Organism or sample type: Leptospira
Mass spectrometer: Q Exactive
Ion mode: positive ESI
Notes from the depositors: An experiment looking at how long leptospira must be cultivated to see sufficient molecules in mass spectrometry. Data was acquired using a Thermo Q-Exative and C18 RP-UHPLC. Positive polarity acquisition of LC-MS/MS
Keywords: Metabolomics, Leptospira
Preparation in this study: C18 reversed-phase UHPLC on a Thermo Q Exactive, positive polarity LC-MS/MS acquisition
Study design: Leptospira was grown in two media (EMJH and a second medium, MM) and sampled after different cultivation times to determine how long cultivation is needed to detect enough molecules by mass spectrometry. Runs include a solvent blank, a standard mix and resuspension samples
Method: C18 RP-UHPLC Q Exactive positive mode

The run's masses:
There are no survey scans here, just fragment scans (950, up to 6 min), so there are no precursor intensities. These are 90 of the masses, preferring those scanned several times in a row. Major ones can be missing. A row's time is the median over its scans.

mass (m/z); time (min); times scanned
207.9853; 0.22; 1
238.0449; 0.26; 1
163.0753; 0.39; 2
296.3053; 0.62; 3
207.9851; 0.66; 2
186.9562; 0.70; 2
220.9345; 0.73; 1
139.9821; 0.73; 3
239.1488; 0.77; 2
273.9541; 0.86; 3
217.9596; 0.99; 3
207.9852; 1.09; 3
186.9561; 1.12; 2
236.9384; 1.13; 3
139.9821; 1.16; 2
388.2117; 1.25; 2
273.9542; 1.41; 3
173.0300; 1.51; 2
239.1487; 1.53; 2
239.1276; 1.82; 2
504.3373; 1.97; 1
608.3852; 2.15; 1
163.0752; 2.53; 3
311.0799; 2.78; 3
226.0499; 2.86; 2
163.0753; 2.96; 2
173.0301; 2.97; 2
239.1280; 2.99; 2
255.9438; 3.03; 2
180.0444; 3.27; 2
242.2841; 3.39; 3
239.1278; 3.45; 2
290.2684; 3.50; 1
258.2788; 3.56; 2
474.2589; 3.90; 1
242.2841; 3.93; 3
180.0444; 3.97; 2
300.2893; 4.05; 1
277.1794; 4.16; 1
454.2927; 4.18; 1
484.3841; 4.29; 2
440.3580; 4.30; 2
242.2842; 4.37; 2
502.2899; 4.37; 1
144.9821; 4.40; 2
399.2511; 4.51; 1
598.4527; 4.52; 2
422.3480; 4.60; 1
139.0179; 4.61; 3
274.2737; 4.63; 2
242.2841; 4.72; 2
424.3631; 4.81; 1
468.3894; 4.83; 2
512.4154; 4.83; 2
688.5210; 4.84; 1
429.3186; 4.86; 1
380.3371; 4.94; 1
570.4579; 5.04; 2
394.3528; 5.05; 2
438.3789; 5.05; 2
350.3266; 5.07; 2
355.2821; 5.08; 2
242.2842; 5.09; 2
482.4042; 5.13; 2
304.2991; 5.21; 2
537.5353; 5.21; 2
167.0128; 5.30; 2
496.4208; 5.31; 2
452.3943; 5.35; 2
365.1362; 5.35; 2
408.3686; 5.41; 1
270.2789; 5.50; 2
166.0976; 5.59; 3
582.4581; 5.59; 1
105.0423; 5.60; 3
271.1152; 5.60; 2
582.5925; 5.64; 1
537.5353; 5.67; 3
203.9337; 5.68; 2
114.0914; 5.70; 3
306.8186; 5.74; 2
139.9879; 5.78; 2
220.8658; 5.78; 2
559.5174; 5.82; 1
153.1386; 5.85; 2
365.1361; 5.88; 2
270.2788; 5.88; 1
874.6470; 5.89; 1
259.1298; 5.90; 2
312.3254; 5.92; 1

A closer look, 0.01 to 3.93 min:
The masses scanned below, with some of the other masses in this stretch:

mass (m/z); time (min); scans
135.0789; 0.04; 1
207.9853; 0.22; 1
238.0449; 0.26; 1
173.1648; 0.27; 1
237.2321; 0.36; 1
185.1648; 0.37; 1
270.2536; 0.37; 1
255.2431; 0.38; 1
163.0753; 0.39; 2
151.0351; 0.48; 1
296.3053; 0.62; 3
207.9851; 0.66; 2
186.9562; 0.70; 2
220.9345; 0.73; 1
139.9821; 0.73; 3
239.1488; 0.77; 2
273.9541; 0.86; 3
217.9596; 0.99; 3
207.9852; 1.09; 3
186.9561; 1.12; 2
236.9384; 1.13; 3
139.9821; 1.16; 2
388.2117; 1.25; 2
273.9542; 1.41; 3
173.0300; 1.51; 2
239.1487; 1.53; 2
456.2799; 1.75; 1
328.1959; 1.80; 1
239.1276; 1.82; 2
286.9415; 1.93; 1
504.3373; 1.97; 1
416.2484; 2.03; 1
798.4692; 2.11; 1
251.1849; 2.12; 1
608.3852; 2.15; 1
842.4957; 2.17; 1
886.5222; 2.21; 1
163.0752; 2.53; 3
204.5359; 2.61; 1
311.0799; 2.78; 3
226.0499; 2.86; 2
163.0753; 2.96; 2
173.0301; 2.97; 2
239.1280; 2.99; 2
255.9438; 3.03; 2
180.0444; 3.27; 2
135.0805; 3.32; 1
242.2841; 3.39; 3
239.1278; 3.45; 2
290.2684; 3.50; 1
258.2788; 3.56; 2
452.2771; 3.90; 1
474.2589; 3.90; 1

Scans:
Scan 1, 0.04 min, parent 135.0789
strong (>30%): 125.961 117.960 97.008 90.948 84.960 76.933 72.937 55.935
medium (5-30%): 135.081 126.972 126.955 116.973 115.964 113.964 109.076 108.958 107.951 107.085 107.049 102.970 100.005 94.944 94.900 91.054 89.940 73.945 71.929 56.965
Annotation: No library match. No formula scored well. By mass alone: 107.085 C8H11+, 107.049 C7H7O+, 91.054 C7H7+.

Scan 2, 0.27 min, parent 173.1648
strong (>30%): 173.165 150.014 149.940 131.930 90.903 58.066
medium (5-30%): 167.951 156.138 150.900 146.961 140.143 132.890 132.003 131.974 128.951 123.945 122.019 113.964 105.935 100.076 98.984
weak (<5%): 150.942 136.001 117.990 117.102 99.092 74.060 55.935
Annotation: Best ion formula, uncertain: C9H21N2O+. Much of the strong signal is not assigned to this ion.

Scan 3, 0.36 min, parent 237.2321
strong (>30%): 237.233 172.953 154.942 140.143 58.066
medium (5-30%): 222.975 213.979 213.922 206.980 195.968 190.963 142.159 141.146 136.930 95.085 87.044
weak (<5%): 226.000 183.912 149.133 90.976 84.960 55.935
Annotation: The ion is C15H29N2+. This ion alone may not settle the call. Much of the strong signal is not assigned to this ion.

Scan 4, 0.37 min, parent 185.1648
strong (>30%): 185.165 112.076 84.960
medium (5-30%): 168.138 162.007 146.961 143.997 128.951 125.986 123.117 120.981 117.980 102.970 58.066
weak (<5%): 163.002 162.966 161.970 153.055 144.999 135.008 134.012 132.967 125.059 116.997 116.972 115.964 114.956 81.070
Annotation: The ion is C10H21N2O+. Much of the strong signal is not assigned to this ion.

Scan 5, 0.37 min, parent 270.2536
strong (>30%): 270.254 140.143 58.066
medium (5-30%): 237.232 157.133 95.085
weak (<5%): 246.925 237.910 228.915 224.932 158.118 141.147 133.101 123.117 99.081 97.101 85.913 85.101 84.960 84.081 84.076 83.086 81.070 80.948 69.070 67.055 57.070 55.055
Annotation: Ion C15H32N3O+, likely [M+H]+ of C15H31N3O; structure open.
Annotated peaks: m/z 58.066 C3H8N+; m/z 95.085 C7H11+; m/z 140.143 C9H18N+; m/z 157.133 C8H17N2O+; m/z 270.254 C15H32N3O+ precursor

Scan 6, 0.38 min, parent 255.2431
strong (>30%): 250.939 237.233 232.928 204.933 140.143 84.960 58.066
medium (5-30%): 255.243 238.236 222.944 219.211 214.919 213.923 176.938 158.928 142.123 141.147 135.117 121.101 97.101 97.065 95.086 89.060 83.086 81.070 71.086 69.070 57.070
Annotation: Ion C15H31N2O+, likely [M+H]+ of C15H30N2O; structure open.
Annotated peaks: m/z 57.070 C4H9+; m/z 58.066 C3H8N+; m/z 69.070 C5H9+; m/z 71.086 C5H11+; m/z 81.070 C6H9+; m/z 83.086 C6H11+; m/z 95.086 C7H11+; m/z 97.065 C6H9O+; m/z 97.101 C7H13+; m/z 121.101 C9H13+; m/z 135.117 C10H15+; m/z 140.143 C9H18N+; m/z 142.123 C8H16NO+; m/z 237.233 C15H29N2+ (H2O lost); m/z 255.243 C15H31N2O+ precursor

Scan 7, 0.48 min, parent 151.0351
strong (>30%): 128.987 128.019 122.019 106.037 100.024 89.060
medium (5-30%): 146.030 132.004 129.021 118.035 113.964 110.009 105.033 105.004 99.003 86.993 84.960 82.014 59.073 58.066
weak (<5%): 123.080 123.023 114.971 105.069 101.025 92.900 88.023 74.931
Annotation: Likely magnesium adduct ion: MgC5H7N2O2+.

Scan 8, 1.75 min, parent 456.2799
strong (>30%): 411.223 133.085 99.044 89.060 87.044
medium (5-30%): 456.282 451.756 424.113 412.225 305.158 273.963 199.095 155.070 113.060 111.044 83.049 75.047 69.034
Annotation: Best ion formula, uncertain: C20H42NO10+. This ion alone may not settle the call.
Annotated peaks: m/z 69.034 C4H5O+; m/z 83.049 C5H7O+; m/z 87.044 C4H7O2+; m/z 89.060 C4H9O2+; m/z 99.044 C5H7O2+; m/z 111.044 C6H7O2+; m/z 113.060 C6H9O2+; m/z 133.085 C6H13O3+; m/z 155.070 C8H11O3+; m/z 411.223 C18H35O10+ (C2H7N lost); m/z 456.282 C20H42NO10+ precursor

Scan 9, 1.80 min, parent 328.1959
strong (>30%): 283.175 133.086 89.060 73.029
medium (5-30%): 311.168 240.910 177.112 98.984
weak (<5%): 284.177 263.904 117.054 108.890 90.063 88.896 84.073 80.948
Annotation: [M+NH4]+ of C13H26O8, probably O=COCCOCCOCCOCCOCCOCCO. Likely class: Carboxylic acids and derivatives.
Chance of each structure for C13H26O8 [M+NH4]+: O=COCCOCCOCCOCCOCCOCCO, p=75%; not listed, p=25%
Annotated peaks: m/z 73.029 C3H5O2+; m/z 89.060 C4H9O2+; m/z 117.054 C5H9O3+; m/z 133.086 C6H13O3+; m/z 177.112 C8H17O4+; m/z 283.175 C12H27O7+ (CH3NO lost)

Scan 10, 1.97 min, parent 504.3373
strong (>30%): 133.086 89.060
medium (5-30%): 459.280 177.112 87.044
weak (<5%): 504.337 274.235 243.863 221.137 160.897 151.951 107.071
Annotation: [M+NH4]+ of C22H46O11; best candidate, uncertain: CCOCCOCCOCCOCCOCCOCCOCCOCCOCCOCCO. Likely class: Organooxygen compounds.
Chance of each structure for C22H46O11 [M+NH4]+: CCOCCOCCOCCOCCOCCOCCOCCOCCOCCOCCO, p=64%; OCCOCCOCCOCCOCCCCOCCOCCOCCOCCOCCO, p=3%; not listed, p=33%
Annotated peaks: m/z 87.044 C4H7O2+; m/z 89.060 C4H9O2+; m/z 133.086 C6H13O3+; m/z 177.112 C8H17O4+; m/z 459.280 C20H43O11+ (C2H7N lost); m/z 504.337 C22H50NO11+ precursor

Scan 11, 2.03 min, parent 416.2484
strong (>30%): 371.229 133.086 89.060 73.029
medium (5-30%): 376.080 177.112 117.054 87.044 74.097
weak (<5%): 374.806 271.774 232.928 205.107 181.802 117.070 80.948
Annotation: Ion C17H38NO10+, likely [M+NH4]+ of C17H34O10; structure open. Likely class: Carboxylic acids and derivatives.
Chance of each structure for C17H34O10 [M+NH4]+: O=COCCOCCOCCOCCOCCOCCOCCOCCO (in silico), p=21%; not listed, p=79%
Annotated peaks: m/z 73.029 C3H5O2+; m/z 87.044 C4H7O2+; m/z 89.060 C4H9O2+; m/z 117.054 C5H9O3+; m/z 117.070 C9H9+; m/z 133.086 C6H13O3+; m/z 177.112 C8H17O4+; m/z 205.107 C9H17O5+; m/z 371.229 C16H35O9+ (CH3NO lost)

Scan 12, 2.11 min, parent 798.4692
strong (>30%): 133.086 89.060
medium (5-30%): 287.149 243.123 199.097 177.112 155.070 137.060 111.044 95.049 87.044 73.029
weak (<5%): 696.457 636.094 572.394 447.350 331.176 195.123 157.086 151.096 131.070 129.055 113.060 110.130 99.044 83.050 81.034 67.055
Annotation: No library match. No formula scored well. By mass alone: 155.070 C8H11O3+, 133.086 C6H13O3+, 111.044 C6H7O2+, 95.049 C6H7O+, 89.060 C4H9O2+, 87.044 C4H7O2+, 73.029 C3H5O2+.

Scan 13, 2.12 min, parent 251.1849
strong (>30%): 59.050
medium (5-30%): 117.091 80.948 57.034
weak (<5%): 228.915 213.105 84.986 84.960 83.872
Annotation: [M+H]+ of C12H26O5; best candidate, uncertain: Tetrapropylene glycol, CC(O)COC(C)COC(C)COC(C)CO. Likely class: Organooxygen compounds.
Chance of each structure for C12H26O5 [M+H]+: Tetrapropylene glycol, CC(O)COC(C)COC(C)COC(C)CO, p=51%; CC(O)COC(C)COCC(C)OCC(C)O, p=6%; 1-[2-[2-(2-hydroxypropoxy)propoxy]propoxy]propan-2-ol, CC(O)COCC(C)OCC(C)OCC(C)O, p=5%; CC(O)COCC(C)OC(C)COCC(C)O, p=5%; 3-[3-[3-(3-hydroxypropoxy)propoxy]propoxy]propan-1-ol, OCCCOCCCOCCCOCCCO, p=5%; not listed, p=28%
Annotated peaks: m/z 57.034 C3H5O+; m/z 59.050 C3H7O+; m/z 117.091 C6H13O2+

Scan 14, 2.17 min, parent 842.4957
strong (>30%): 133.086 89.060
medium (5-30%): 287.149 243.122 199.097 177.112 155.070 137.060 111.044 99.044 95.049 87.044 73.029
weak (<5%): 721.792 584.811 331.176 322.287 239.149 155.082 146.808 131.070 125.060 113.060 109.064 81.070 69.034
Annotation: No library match. No formula scored well. By mass alone: 155.070 C8H11O3+, 137.060 C8H9O2+, 133.086 C6H13O3+, 111.044 C6H7O2+, 99.044 C5H7O2+, 95.049 C6H7O+, 89.060 C4H9O2+, 87.044 C4H7O2+, 73.029 C3H5O2+.

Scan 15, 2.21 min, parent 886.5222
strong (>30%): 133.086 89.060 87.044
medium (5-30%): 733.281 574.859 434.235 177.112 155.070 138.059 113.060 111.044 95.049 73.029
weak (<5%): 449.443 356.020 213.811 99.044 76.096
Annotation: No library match. No formula scored well. By mass alone: 155.070 C8H11O3+, 133.086 C6H13O3+, 113.060 C6H9O2+, 111.044 C6H7O2+, 95.049 C6H7O+, 89.060 C4H9O2+, 87.044 C4H7O2+, 73.029 C3H5O2+.

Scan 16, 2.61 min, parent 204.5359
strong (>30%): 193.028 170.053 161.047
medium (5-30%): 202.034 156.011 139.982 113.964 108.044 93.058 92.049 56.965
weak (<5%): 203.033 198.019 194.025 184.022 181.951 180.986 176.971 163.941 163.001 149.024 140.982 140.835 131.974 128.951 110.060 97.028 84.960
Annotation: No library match. No formula scored well.

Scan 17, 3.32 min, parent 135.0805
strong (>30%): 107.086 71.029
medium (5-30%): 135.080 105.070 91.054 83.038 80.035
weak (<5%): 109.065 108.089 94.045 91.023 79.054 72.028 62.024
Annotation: Ion C9H11O+, likely [M+H]+ of C9H10O; structure open.

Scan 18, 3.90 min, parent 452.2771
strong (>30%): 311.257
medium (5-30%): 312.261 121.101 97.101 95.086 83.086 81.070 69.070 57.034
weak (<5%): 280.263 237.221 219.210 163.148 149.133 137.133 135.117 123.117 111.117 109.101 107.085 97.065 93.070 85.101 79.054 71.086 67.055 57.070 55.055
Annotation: Level 3: LPE 16:1 | C21H42NO7P | [M+H]+. The chain is known only by its carbons and double bonds.
Annotated peaks: m/z 55.055 C4H7+; m/z 57.034 C3H5O+; m/z 57.070 C4H9+; m/z 67.055 C5H7+; m/z 69.070 C5H9+; m/z 81.070 C6H9+; m/z 83.086 C6H11+; m/z 95.086 C7H11+; m/z 97.101 C7H13+; m/z 121.101 C9H13+; m/z 135.117 C10H15+; m/z 311.257 C19H35O3+

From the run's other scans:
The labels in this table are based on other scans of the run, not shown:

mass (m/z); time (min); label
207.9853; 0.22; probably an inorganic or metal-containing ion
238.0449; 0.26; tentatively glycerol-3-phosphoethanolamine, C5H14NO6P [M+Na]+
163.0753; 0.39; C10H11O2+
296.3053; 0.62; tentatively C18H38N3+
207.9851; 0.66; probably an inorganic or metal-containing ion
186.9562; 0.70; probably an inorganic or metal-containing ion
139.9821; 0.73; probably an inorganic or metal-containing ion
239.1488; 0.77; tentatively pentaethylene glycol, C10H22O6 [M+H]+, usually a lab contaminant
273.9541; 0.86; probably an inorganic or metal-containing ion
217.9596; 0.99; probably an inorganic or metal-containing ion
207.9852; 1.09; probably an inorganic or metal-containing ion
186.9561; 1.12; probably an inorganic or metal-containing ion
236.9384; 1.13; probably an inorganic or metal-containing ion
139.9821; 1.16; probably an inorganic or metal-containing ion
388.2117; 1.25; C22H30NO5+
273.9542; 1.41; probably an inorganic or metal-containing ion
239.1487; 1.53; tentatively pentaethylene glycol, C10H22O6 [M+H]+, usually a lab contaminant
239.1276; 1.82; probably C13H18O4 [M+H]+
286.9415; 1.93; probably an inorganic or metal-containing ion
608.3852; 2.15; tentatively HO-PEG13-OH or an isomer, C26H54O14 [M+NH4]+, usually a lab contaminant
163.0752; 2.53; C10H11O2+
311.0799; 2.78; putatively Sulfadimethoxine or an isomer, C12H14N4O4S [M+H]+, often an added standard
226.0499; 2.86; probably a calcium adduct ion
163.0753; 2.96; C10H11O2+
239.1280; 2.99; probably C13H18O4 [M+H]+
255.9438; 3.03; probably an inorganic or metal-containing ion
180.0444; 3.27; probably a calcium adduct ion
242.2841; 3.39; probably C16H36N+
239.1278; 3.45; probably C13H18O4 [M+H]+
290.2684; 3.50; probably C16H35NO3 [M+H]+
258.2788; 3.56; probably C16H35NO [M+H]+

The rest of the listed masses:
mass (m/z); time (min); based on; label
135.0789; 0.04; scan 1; no label
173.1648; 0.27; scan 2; tentatively C9H21N2O+ (the spectrum may be mixed)
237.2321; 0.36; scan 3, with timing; probably [M+H-H2O]+ of the molecule that gives 255.2431 (C15H30N2O)
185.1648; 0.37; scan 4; probably C10H21N2O+ (the spectrum may be mixed)
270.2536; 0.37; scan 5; probably C15H31N3O [M+H]+
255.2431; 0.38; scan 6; probably C15H30N2O [M+H]+
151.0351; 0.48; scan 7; probably a magnesium adduct ion
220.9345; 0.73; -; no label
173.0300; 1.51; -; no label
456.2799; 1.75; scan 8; tentatively C20H42NO10+
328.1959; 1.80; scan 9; likely O=COCCOCCOCCOCCOCCOCCO, C13H26O8 [M+NH4]+, usually a lab contaminant
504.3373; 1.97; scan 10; tentatively CCOCCOCCOCCOCCOCCOCCOCCOCCOCCOCCO, C22H46O11 [M+NH4]+, usually a lab contaminant
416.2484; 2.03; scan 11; probably C17H34O10 [M+NH4]+
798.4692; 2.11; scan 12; no label
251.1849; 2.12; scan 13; tentatively Tetrapropylene glycol, C12H26O5 [M+H]+, usually a lab contaminant
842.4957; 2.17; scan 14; no label
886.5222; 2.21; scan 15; no label
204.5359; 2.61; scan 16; no label
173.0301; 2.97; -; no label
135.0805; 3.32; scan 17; probably C9H10O [M+H]+
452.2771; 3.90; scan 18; LPE 16:1, C21H42NO7P [M+H]+
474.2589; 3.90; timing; probably [M+Na]+ of the molecule that gives 452.2771 (LPE 16:1)

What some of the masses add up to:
- At 0.38 min, 2 masses probably come from one molecule, C15H30N2O: 255.2431 [M+H]+ and 237.2321 [M+H-H2O]+.
- At 3.90 min, 2 masses probably come from one molecule, LPE 16:1 (C21H42NO7P): 452.2771 [M+H]+ and 474.2589 [M+Na]+.